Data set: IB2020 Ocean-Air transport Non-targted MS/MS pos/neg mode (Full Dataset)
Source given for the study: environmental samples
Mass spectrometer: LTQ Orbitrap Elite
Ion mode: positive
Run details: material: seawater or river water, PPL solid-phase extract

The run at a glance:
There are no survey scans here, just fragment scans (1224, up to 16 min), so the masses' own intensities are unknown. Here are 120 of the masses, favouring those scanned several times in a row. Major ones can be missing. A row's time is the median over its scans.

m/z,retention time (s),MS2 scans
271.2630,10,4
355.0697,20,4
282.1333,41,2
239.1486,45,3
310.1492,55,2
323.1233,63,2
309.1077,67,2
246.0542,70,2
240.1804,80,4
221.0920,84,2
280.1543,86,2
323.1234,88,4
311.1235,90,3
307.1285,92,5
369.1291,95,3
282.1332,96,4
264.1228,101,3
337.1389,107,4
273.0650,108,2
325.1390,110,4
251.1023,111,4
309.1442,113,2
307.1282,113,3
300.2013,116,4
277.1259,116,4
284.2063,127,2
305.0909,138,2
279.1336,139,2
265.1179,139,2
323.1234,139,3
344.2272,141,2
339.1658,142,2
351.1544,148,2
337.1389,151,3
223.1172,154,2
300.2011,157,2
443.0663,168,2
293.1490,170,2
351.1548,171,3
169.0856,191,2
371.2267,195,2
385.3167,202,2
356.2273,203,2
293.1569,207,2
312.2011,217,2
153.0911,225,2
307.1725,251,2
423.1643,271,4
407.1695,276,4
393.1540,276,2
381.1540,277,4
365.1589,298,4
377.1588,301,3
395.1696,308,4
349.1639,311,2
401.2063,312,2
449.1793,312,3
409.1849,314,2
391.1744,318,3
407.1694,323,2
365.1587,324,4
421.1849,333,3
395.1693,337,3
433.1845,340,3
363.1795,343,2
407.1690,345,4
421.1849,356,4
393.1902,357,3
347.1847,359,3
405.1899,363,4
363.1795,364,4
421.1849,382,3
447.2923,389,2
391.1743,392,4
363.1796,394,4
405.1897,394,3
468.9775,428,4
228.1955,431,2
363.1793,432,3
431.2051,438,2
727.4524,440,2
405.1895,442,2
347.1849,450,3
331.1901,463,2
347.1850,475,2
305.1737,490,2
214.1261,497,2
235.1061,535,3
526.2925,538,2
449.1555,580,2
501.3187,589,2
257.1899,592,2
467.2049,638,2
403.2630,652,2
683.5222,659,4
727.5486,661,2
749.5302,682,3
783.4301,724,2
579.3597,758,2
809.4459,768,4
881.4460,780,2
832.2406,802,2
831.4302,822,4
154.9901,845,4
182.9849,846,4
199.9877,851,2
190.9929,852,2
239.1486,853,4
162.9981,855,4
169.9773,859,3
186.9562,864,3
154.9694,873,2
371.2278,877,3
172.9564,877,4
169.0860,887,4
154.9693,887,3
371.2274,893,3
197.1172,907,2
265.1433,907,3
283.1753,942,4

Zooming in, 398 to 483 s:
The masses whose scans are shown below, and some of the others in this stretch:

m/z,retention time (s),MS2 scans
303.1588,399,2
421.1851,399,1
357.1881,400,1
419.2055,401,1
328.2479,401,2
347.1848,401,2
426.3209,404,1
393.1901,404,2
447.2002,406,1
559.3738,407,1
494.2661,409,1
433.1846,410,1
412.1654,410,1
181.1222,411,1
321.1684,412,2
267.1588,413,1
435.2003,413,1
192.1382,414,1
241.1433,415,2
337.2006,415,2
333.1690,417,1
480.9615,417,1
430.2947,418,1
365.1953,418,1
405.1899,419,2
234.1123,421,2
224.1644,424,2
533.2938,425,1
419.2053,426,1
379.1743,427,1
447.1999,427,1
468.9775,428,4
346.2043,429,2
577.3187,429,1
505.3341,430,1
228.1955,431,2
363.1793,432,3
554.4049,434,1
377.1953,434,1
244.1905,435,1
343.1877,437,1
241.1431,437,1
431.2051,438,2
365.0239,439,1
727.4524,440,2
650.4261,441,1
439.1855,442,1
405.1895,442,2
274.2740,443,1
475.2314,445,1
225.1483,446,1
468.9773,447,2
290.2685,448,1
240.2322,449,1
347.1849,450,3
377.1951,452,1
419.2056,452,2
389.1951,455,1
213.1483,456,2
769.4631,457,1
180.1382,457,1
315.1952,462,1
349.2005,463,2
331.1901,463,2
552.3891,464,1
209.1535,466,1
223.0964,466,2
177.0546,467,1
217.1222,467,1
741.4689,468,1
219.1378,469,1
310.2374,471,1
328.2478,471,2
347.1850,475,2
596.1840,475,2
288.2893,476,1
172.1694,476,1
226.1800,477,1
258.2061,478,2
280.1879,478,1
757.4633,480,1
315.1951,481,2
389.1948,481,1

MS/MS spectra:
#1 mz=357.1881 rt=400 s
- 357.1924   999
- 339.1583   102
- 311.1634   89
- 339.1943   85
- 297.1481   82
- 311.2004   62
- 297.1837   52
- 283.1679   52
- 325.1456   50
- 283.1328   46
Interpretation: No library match. Formula: undetermined.

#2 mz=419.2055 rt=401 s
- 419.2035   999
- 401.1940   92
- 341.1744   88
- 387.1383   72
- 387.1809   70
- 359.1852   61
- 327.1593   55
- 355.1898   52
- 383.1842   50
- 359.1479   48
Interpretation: Ion formula probably C23H31O7+.

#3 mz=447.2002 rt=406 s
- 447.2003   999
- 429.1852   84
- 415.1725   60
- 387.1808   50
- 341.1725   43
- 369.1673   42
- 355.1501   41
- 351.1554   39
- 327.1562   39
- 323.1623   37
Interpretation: Ion formula probably C24H31O8+.
Peaks:
- m/z 447.2003 C24H31O8+ (precursor)
- m/z 415.1725 C23H27O7+ loss of CH4O
- m/z 369.1673 C22H25O5+ loss of C2H6O3
- m/z 341.1725 C21H25O4+
- m/z 323.1623 C21H23O3+

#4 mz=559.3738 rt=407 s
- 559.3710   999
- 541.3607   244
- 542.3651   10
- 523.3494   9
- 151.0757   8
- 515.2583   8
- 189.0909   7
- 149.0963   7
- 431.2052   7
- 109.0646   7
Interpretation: Ion formula probably C32H51N2O6+.
Peaks:
- m/z 559.3710 C32H51N2O6+ (precursor)
- m/z 541.3607 C32H49N2O5+ loss of H2O
Structure candidates for C32H50N2O6 [M+H]+, most likely first:
- CC1CC(C)CC(C)C(O)C(C#N)=CC=CCC(C2CCCC2C(=O)N2CCOCC2)OC(=O)CC(O)C(C)C1 (0.12)
- CC1(C)CC(C(CC(=O)O)NC(=O)CON=C2C=C3CCC4C(CCC5(C)C4CCC5(C)O)C3(C)CC2)CCO1 (0.04)
- other (0.84)

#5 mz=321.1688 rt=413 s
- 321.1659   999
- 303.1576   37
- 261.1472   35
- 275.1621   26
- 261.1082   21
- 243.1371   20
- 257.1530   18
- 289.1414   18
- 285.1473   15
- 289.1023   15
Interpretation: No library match. Candidate ion formulas, none certain: C18H25O5+, score 0.88. Top candidate: [M+H]+ of C18H24O5. Under C18H25O5+: peaks explained: 303.1576 C18H23O4+, 289.1414 C17H21O4+, 285.1473 C18H21O3+, 275.1621 C17H23O3+, 261.1472 C16H21O3+, 257.1530 C17H21O2+, 243.1371 C16H19O2+. Mass differences fit H2O to 303.1576, CH2O2 to 275.1621, C2H4O2 to 261.1472, CH2O2 + H2O to 257.1530.

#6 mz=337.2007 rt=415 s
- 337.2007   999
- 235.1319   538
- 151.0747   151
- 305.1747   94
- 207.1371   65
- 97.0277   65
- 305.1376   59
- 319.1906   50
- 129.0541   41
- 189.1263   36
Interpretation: Likely formula C19H28O5 ([M+H]+, ion C19H29O5+).
Peaks:
- m/z 337.2007 C19H29O5+ (precursor)
- m/z 235.1319 C14H19O3+
- m/z 207.1371 C13H19O2+
- m/z 189.1263 C13H17O+
- m/z 151.0747 C9H11O2+
- m/z 129.0541 C6H9O3+
- m/z 97.0277 C5H5O2+

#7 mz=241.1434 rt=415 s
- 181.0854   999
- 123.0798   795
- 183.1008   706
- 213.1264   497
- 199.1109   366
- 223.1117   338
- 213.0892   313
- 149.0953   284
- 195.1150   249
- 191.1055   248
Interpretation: Likely formula C13H20O4 ([M+H]+, ion C13H21O4+).
Peaks:
- m/z 191.1055 C12H15O2+
- m/z 183.1008 C10H15O3+ loss of C3H6O
- m/z 181.0854 C10H13O3+ loss of C3H8O
- m/z 149.0953 C10H13O+ loss of C3H8O3
- m/z 123.0798 C8H11O+

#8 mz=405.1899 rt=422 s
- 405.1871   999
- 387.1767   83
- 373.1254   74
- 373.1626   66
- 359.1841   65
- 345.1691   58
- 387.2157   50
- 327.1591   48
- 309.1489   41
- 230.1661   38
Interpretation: The ion is C22H29O7+.

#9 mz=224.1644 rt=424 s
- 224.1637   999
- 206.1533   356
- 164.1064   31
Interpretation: Likely formula C13H21NO2 ([M+H]+, ion C13H22NO2+).
Peaks:
- m/z 224.1637 C13H22NO2+ (precursor)
- m/z 206.1533 C13H20NO+ loss of H2O
- m/z 164.1064 C10H14NO+ loss of C3H8O

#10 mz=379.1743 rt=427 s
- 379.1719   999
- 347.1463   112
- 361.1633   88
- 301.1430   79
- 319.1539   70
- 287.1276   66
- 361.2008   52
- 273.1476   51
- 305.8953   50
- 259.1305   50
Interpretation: Likely formula C20H26O7 ([M+H]+, ion C20H27O7+).
Peaks:
- m/z 379.1719 C20H27O7+ (precursor)
- m/z 361.1633 C20H25O6+ loss of H2O
- m/z 347.1463 C19H23O6+ loss of CH4O
- m/z 273.1476 C17H21O3+
Structure candidates for C20H26O7 [M+H]+, most likely first:
- COC(=O)CC1OC(=O)C=C2C3(C)CCCC(C)(C(C)=O)C3C(O)C3OC213 (0.07)
- C=C(C)C1(O)OC2CC3(C)OC(=CC3=O)C(C)C(OC)C3OC(=O)C1(C)C23 (0.04)
- other (0.89)

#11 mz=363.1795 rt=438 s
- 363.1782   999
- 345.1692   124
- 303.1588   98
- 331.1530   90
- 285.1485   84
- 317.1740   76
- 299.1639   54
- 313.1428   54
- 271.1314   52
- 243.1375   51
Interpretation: Likely formula C20H26O6 ([M+H]+, ion C20H27O6+).
Peaks:
- m/z 363.1782 C20H27O6+ (precursor)
- m/z 331.1530 C19H23O5+ loss of CH4O
- m/z 317.1740 C19H25O4+ loss of CH2O2
- m/z 313.1428 C19H21O4+
- m/z 271.1314 C17H19O3+ loss of C3H8O3
- m/z 243.1375 C16H19O2+

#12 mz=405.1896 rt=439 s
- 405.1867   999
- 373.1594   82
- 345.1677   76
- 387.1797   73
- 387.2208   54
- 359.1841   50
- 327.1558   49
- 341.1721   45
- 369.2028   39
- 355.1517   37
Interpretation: Ion formula probably C22H29O7+.
Peaks:
- m/z 405.1867 C22H29O7+ (precursor)
- m/z 359.1841 C21H27O5+ loss of CH2O2
- m/z 355.1517 C21H23O5+
- m/z 345.1677 C20H25O5+ loss of C2H4O2
- m/z 341.1721 C21H25O4+ loss of CH2O2 + H2O

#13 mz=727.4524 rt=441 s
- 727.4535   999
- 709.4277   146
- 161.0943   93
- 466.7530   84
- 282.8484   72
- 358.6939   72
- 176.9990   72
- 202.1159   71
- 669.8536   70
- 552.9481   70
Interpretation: Ion formula probably C41H63N2O9+. A better scan would help confirm this.

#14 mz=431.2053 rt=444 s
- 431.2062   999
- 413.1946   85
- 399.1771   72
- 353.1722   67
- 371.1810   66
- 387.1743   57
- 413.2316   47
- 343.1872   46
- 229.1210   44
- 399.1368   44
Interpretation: Ion formula probably C24H31O7+.
Peaks:
- m/z 431.2062 C24H31O7+ (precursor)
- m/z 413.1946 C24H29O6+ loss of H2O
- m/z 399.1771 C23H27O6+ loss of CH4O
- m/z 353.1722 C22H25O4+ loss of C2H6O3
- m/z 229.1210 C15H17O2+

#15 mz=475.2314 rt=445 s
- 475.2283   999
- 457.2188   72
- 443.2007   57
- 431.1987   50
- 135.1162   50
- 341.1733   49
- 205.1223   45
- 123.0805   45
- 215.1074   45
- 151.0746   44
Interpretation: Ion formula probably C26H35O8+. A better scan would help confirm this.
Peaks:
- m/z 475.2283 C26H35O8+ (precursor)
- m/z 457.2188 C26H33O7+ loss of H2O
- m/z 341.1733 C21H25O4+
- m/z 205.1223 C13H17O2+
- m/z 151.0746 C9H11O2+
- m/z 135.1162 C10H15+
- m/z 123.0805 C8H11O+

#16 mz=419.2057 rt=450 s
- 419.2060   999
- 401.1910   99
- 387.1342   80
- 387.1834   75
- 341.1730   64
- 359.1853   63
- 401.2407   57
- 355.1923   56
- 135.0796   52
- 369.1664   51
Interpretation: The ion is C23H31O7+.
Peaks:
- m/z 419.2060 C23H31O7+ (precursor)
- m/z 341.1730 C21H25O4+ loss of C2H6O3
- m/z 135.0796 C9H11O+

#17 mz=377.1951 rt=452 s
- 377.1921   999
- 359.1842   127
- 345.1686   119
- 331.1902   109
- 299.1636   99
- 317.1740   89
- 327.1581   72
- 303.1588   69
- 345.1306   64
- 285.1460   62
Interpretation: Likely formula C21H28O6 ([M+H]+, ion C21H29O6+). Class: Prenol lipids.
Peaks:
- m/z 377.1921 C21H29O6+ (precursor)
- m/z 359.1842 C21H27O5+ loss of H2O
- m/z 345.1686 C20H25O5+ loss of CH4O
- m/z 327.1581 C20H23O4+
- m/z 317.1740 C19H25O4+ loss of C2H4O2
- m/z 299.1636 C19H23O3+ loss of C2H6O3
Structure candidates for C21H28O6 [M+H]+, most likely first:
- picrasin B, COC1=C(C)C2CC(=O)OC3CC4C(C)CC(O)C(=O)C4(C)C(C1=O)C32C (0.12)
- 12alpha-Hydroxy-13,18-dehydroparain, C=C1C(O)C(O)C2C3(C)C(=O)C(OC)=CC(C)C3CC3OC(=O)CC1C32C (0.08)
- other (0.80)

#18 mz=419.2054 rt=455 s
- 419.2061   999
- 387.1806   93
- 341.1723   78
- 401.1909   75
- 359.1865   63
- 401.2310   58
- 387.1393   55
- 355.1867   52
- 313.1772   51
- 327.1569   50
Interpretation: Ion formula probably C23H31O7+.
Peaks:
- m/z 419.2061 C23H31O7+ (precursor)
- m/z 341.1723 C21H25O4+ loss of C2H6O3
- m/z 327.1569 C20H23O4+ loss of C3H8O3
Structure candidates for C23H30O7 [M+H]+, most likely first:
- Picrasin B acetate, COC1=C(C)C2CC(=O)OC3CC4C(C)CC(OC(C)=O)C(=O)C4(C)C(C1=O)C32C (0.14)
- other (0.86)

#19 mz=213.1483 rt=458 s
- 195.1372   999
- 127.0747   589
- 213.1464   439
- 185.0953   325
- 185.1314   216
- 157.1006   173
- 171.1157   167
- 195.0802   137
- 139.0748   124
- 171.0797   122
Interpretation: Likely formula C12H20O3 ([M+H]+, ion C12H21O3+).
Peaks:
- m/z 213.1464 C12H21O3+ (precursor)
- m/z 195.1372 C12H19O2+ loss of H2O
- m/z 139.0748 C8H11O2+ loss of C4H10O
- m/z 127.0747 C7H11O2+ loss of C5H10O

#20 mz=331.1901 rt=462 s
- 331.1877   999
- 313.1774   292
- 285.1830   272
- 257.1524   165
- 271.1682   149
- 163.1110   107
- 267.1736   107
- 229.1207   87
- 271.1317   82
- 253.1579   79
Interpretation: The ion is C20H27O4+.
Peaks:
- m/z 331.1877 C20H27O4+ (precursor)
- m/z 313.1774 C20H25O3+ loss of H2O
- m/z 285.1830 C19H25O2+ loss of CH2O2
- m/z 271.1682 C18H23O2+ loss of C2H4O2
- m/z 271.1317 C17H19O3+ loss of C3H8O
- m/z 267.1736 C19H23O+ loss of CH2O2 + H2O
- m/z 257.1524 C17H21O2+ loss of C3H6O2
- m/z 253.1579 C18H21O+ loss of C2H6O3
- m/z 229.1207 C15H17O2+
- m/z 163.1110 C11H15O+

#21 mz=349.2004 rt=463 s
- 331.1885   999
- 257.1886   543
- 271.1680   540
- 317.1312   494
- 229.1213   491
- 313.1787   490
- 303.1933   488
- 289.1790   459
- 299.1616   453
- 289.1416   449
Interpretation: Likely formula C20H28O5 ([M+H]+, ion C20H29O5+).
Peaks:
- m/z 331.1885 C20H27O4+ loss of H2O
- m/z 313.1787 C20H25O3+ loss of 2 H2O
- m/z 303.1933 C19H27O3+ loss of CH2O2
- m/z 289.1790 C18H25O3+ loss of C2H4O2
- m/z 289.1416 C17H21O4+ loss of C3H8O
- m/z 271.1680 C18H23O2+ loss of C2H6O3
- m/z 257.1886 C18H25O+ loss of C2H4O4
- m/z 229.1213 C15H17O2+

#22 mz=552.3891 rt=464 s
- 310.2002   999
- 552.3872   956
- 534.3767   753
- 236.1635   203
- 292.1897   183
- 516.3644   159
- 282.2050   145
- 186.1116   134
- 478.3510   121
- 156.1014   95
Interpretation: Ion formula probably C31H54NO7+.
Peaks:
- m/z 552.3872 C31H54NO7+ (precursor)
- m/z 534.3767 C31H52NO6+ loss of H2O
- m/z 516.3644 C31H50NO5+ loss of 2 H2O
- m/z 478.3510 C28H48NO5+ loss of C3H6O2
- m/z 310.2002 C17H28NO4+
- m/z 292.1897 C17H26NO3+
- m/z 282.2050 C16H28NO3+
- m/z 236.1635 C14H22NO2+
- m/z 186.1116 C9H16NO3+
- m/z 156.1014 C8H14NO2+

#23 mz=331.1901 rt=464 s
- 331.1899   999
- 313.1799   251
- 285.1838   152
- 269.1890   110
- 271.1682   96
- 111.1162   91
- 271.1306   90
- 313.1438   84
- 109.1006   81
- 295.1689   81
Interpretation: Elutes with scan 21, and the two masses fit one molecule, C20H28O5, as [M+H]+ there and [M+H-H2O]+ here. That would make the ion C20H27O4+.
Peaks:
- m/z 331.1899 C20H27O4+ (precursor)
- m/z 295.1689 C20H23O2+ loss of 2 H2O
- m/z 285.1838 C19H25O2+ loss of CH2O2
- m/z 271.1682 C18H23O2+ loss of C2H4O2
- m/z 271.1306 C17H19O3+ loss of C3H8O
- m/z 269.1890 C19H25O+ loss of CH2O3
- m/z 111.1162 C8H15+
- m/z 109.1006 C8H13+

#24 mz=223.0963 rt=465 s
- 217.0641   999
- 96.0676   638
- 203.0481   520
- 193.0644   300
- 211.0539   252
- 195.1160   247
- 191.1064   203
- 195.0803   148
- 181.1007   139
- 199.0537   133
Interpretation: The ion is C12H15O4+. A better scan would help confirm this.

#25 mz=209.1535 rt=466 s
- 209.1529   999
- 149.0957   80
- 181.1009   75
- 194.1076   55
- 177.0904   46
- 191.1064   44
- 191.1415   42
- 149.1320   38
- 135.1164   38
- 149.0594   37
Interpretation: Likely formula C13H20O2 ([M+H]+, ion C13H21O2+).
Peaks:
- m/z 209.1529 C13H21O2+ (precursor)
- m/z 191.1415 C13H19O+ loss of H2O
- m/z 149.1320 C11H17+ loss of C2H4O2
- m/z 149.0957 C10H13O+ loss of C3H8O
- m/z 135.1164 C10H15+ loss of C3H6O2

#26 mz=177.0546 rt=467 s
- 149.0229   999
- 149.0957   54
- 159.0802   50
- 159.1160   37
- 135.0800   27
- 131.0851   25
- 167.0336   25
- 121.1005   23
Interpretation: Ion formula probably C10H9O3+.
Peaks:
- m/z 149.0229 C8H5O3+ loss of C2H4
Structure candidates for C10H10O4 [M+H-H2O]+, most likely first:
- Monoethyl phthalate, CCOC(=O)c1ccccc1C(=O)O (0.23)
- other (0.77)

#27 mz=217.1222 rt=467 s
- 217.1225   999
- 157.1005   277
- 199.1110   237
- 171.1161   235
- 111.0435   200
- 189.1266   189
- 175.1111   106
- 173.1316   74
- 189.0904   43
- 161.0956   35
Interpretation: The ion is C14H17O2+.
Peaks:
- m/z 217.1225 C14H17O2+ (precursor)
- m/z 199.1110 C14H15O+ loss of H2O
- m/z 189.1266 C13H17O+ loss of CO
- m/z 189.0904 C12H13O2+ loss of C2H4
- m/z 175.1111 C12H15O+ loss of C2H2O
- m/z 173.1316 C13H17+ loss of CO2
- m/z 171.1161 C13H15+ loss of CH2O2
- m/z 161.0956 C11H13O+ loss of C3H4O
- m/z 157.1005 C12H13+ loss of C2H4O2
- m/z 111.0435 C6H7O2+

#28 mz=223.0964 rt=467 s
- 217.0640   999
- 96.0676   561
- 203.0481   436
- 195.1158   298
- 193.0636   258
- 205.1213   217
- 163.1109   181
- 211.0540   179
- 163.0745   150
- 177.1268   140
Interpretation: The ion is C12H15O4+. A better scan would help confirm this.

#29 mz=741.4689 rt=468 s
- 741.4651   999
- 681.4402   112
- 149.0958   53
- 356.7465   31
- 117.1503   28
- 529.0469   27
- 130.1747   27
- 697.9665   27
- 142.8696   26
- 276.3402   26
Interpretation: Ion formula probably C45H66NaO7+. A better scan would help confirm this.

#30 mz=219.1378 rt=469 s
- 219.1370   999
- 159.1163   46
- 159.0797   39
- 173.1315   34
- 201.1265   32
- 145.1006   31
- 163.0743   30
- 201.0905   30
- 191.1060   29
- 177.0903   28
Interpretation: The ion is C14H19O2+.
Peaks:
- m/z 219.1370 C14H19O2+ (precursor)
- m/z 201.1265 C14H17O+ loss of H2O
- m/z 191.1060 C12H15O2+ loss of C2H4
- m/z 177.0903 C11H13O2+ loss of C3H6
- m/z 173.1315 C13H17+ loss of CH2O2
- m/z 163.0743 C10H11O2+ loss of C4H8
- m/z 159.1163 C12H15+ loss of C2H4O2
- m/z 159.0797 C11H11O+ loss of C3H8O
- m/z 145.1006 C11H13+ loss of C3H6O2

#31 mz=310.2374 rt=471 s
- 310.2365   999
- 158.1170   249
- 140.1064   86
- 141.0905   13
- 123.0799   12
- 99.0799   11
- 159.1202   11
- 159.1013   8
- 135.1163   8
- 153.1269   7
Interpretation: The ion is C18H32NO3+.
Peaks:
- m/z 310.2365 C18H32NO3+ (precursor)
- m/z 158.1170 C8H16NO2+
- m/z 141.0905 C8H13O2+
- m/z 140.1064 C8H14NO+
- m/z 123.0799 C8H11O+
- m/z 99.0799 C6H11O+

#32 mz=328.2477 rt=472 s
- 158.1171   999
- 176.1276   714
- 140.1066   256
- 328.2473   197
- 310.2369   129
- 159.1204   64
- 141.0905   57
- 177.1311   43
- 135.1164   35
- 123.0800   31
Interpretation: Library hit: CC(C)CC1NC(=O)CCCCCCCC(C)OC(=O)CC1O; C18H33NO4; [M+H]+.
Peaks:
- m/z 328.2473 C18H34NO4+ (precursor)
- m/z 310.2369 C18H32NO3+ loss of H2O
- m/z 176.1276 C8H18NO3+
- m/z 158.1171 C8H16NO2+
- m/z 140.1066 C8H14NO+
- m/z 135.1164 C10H15+
- m/z 123.0800 C8H11O+

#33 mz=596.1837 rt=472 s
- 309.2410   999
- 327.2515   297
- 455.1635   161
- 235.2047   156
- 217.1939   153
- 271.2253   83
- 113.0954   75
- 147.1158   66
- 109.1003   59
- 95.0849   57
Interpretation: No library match. Formula: undetermined. Mass differences fit C2H8NO4P to 455.1635. Small ions: 147.1158 C11H15+, 113.0954 C7H13O+, 109.1003 C8H13+, 95.0849 C7H11+.

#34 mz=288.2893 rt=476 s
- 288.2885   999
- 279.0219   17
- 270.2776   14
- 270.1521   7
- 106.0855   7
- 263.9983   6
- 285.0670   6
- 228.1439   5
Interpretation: The ion is C17H38NO2+.

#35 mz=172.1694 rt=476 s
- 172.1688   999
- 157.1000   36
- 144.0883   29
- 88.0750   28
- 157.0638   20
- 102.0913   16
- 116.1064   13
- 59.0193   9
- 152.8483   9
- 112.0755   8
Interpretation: The ion is C10H22NO+. A better scan would help confirm this.

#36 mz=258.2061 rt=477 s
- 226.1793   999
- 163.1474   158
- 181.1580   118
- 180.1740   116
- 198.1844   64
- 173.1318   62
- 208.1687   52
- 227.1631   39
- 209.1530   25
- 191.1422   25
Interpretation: Likely formula C14H27NO3 ([M+H]+, ion C14H28NO3+). Class: Fatty Acyls.
Peaks:
- m/z 226.1793 C13H24NO2+ loss of CH4O
- m/z 208.1687 C13H22NO+
- m/z 198.1844 C12H24NO+ loss of C2H4O2
- m/z 181.1580 C12H21O+ loss of C2H7NO2
- m/z 180.1740 C12H22N+ loss of C2H6O3
- m/z 173.1318 C13H17+
- m/z 163.1474 C12H19+
Structure candidates for C14H27NO3 [M+H]+, most likely first:
- COC(=O)CCCCCCCCCCCC(N)=O (in silico) (0.09)
- 14-amino-14-oxotetradecanoic acid, NC(=O)CCCCCCCCCCCCC(=O)O (in silico) (0.03)
- other (0.88)

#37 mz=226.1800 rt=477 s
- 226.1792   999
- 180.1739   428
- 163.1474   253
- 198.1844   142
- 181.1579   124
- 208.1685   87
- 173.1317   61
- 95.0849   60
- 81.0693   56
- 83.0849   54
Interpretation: The ion is C13H24NO2+.
Peaks:
- m/z 226.1792 C13H24NO2+ (precursor)
- m/z 208.1685 C13H22NO+ loss of H2O
- m/z 198.1844 C12H24NO+ loss of CO
- m/z 181.1579 C12H21O+ loss of CH3NO
- m/z 180.1739 C12H22N+ loss of CH2O2
- m/z 173.1317 C13H17+ loss of 2 H2O + NH3
- m/z 163.1474 C12H19+ loss of CH5NO2
- m/z 95.0849 C7H11+
- m/z 83.0849 C6H11+
- m/z 81.0693 C6H9+

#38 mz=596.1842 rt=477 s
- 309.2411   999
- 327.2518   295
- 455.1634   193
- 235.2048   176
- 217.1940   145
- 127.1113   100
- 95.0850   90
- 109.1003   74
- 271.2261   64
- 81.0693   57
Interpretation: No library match. Formula: undetermined. Mass differences fit C2H8NO4P to 455.1634. Small ions: 127.1113 C8H15O+, 109.1003 C8H13+, 95.0850 C7H11+, 81.0693 C6H9+.

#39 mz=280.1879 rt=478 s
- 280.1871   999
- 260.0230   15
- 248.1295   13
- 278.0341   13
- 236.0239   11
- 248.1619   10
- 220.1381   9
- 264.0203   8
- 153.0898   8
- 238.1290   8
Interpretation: Comes out with scan 36, and together they fit one molecule, C14H27NO3, as [M+H]+ there and [M+Na]+ here. The ion is then C14H27NNaO3+.

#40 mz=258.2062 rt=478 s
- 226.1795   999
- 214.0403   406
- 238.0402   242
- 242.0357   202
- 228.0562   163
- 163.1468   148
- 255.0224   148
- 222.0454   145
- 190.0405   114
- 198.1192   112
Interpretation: The ion is C14H28NO3+. A better scan would help confirm this.

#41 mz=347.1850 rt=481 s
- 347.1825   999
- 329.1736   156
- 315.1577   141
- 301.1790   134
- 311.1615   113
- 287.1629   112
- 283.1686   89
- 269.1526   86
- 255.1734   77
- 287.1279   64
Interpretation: The ion is C20H27O5+.
Peaks:
- m/z 347.1825 C20H27O5+ (precursor)
- m/z 329.1736 C20H25O4+ loss of H2O
- m/z 315.1577 C19H23O4+ loss of CH4O
- m/z 301.1790 C19H25O3+ loss of CH2O2
- m/z 287.1629 C18H23O3+ loss of C2H4O2
- m/z 283.1686 C19H23O2+ loss of CH2O2 + H2O
- m/z 269.1526 C18H21O2+ loss of C2H6O3
- m/z 255.1734 C18H23O+ loss of C2H4O4

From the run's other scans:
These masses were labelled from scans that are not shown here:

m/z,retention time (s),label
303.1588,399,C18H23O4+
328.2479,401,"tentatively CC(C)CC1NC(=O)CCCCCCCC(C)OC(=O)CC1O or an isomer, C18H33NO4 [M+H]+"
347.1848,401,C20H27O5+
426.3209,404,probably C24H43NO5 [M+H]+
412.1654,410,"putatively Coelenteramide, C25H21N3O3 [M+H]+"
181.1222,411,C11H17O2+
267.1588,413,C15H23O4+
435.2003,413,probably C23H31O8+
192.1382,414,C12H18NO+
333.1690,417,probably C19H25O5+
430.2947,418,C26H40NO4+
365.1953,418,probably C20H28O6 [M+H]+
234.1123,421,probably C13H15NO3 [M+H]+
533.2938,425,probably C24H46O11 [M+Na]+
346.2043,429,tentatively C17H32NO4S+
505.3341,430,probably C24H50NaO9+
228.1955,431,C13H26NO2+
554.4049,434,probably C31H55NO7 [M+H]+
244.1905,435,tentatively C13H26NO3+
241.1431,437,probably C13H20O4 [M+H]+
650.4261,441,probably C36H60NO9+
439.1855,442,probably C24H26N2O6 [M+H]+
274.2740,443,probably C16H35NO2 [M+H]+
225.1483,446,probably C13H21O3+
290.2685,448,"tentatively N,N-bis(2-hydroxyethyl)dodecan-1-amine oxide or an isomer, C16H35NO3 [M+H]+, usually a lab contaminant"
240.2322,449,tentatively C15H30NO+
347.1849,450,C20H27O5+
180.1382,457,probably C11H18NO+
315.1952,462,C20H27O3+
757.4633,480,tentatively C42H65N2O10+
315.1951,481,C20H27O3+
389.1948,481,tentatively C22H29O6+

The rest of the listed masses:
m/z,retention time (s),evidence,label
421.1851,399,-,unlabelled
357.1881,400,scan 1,unlabelled
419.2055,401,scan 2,tentatively C23H31O7+
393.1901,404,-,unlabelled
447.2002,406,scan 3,tentatively C24H31O8+
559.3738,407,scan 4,tentatively C32H51N2O6+
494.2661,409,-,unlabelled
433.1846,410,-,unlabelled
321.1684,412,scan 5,unlabelled
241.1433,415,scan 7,probably C13H20O4 [M+H]+
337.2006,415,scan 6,probably C19H28O5 [M+H]+
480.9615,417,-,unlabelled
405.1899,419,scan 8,probably C22H29O7+
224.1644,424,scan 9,probably C13H21NO2 [M+H]+
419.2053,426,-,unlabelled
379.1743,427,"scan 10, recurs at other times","probably C20H26O7 [M+H]+ (perhaps background, or a peak's tail)"
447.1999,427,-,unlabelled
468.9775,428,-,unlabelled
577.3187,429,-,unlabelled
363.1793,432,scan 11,probably C20H26O6 [M+H]+
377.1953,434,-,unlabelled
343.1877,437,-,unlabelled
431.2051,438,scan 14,tentatively C24H31O7+
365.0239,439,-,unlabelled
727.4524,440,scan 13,tentatively C41H63N2O9+
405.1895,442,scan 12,tentatively C22H29O7+
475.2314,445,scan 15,tentatively C26H35O8+
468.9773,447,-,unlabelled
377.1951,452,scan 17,probably C21H28O6 [M+H]+
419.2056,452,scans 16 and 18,C23H31O7+
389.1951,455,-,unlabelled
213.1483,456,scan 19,probably C12H20O3 [M+H]+
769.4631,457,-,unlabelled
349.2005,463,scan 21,probably C20H28O5 [M+H]+
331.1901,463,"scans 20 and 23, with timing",probably [M+H-H2O]+ of the molecule that gives 349.2005 (C20H28O5)
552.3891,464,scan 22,tentatively C31H54NO7+
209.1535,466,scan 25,probably C13H20O2 [M+H]+
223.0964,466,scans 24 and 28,probably C12H15O4+
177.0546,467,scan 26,tentatively C10H9O3+
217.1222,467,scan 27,C14H17O2+
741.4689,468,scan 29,tentatively C45H66NaO7+
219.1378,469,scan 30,C14H19O2+
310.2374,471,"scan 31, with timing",probably [M+H-H2O]+ of the molecule that gives 328.2478 (putatively CC(C)CC1NC(=O)CCCCCCCC(C)OC(=O)CC1O)
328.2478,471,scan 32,"putatively CC(C)CC1NC(=O)CCCCCCCC(C)OC(=O)CC1O, C18H33NO4 [M+H]+"
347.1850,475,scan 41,C20H27O5+
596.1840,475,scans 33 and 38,unlabelled
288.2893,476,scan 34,probably C17H38NO2+
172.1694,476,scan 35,probably C10H22NO+
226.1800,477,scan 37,C13H24NO2+
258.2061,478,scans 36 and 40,probably C14H27NO3 [M+H]+
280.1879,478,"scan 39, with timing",probably [M+Na]+ of the molecule that gives 258.2061 (C14H27NO3)

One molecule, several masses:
- At 463 s, 2 masses probably come from one molecule, C20H28O5: 349.2005 [M+H]+ and 331.1901 [M+H-H2O]+.
- At 471 s, 2 masses probably come from one molecule, putatively CC(C)CC1NC(=O)CCCCCCCC(C)OC(=O)CC1O (C18H33NO4): 328.2478 [M+H]+ and 310.2374 [M+H-H2O]+.
- At 478 s, 2 masses probably come from one molecule, C14H27NO3: 258.2061 [M+H]+ and 280.1879 [M+Na]+.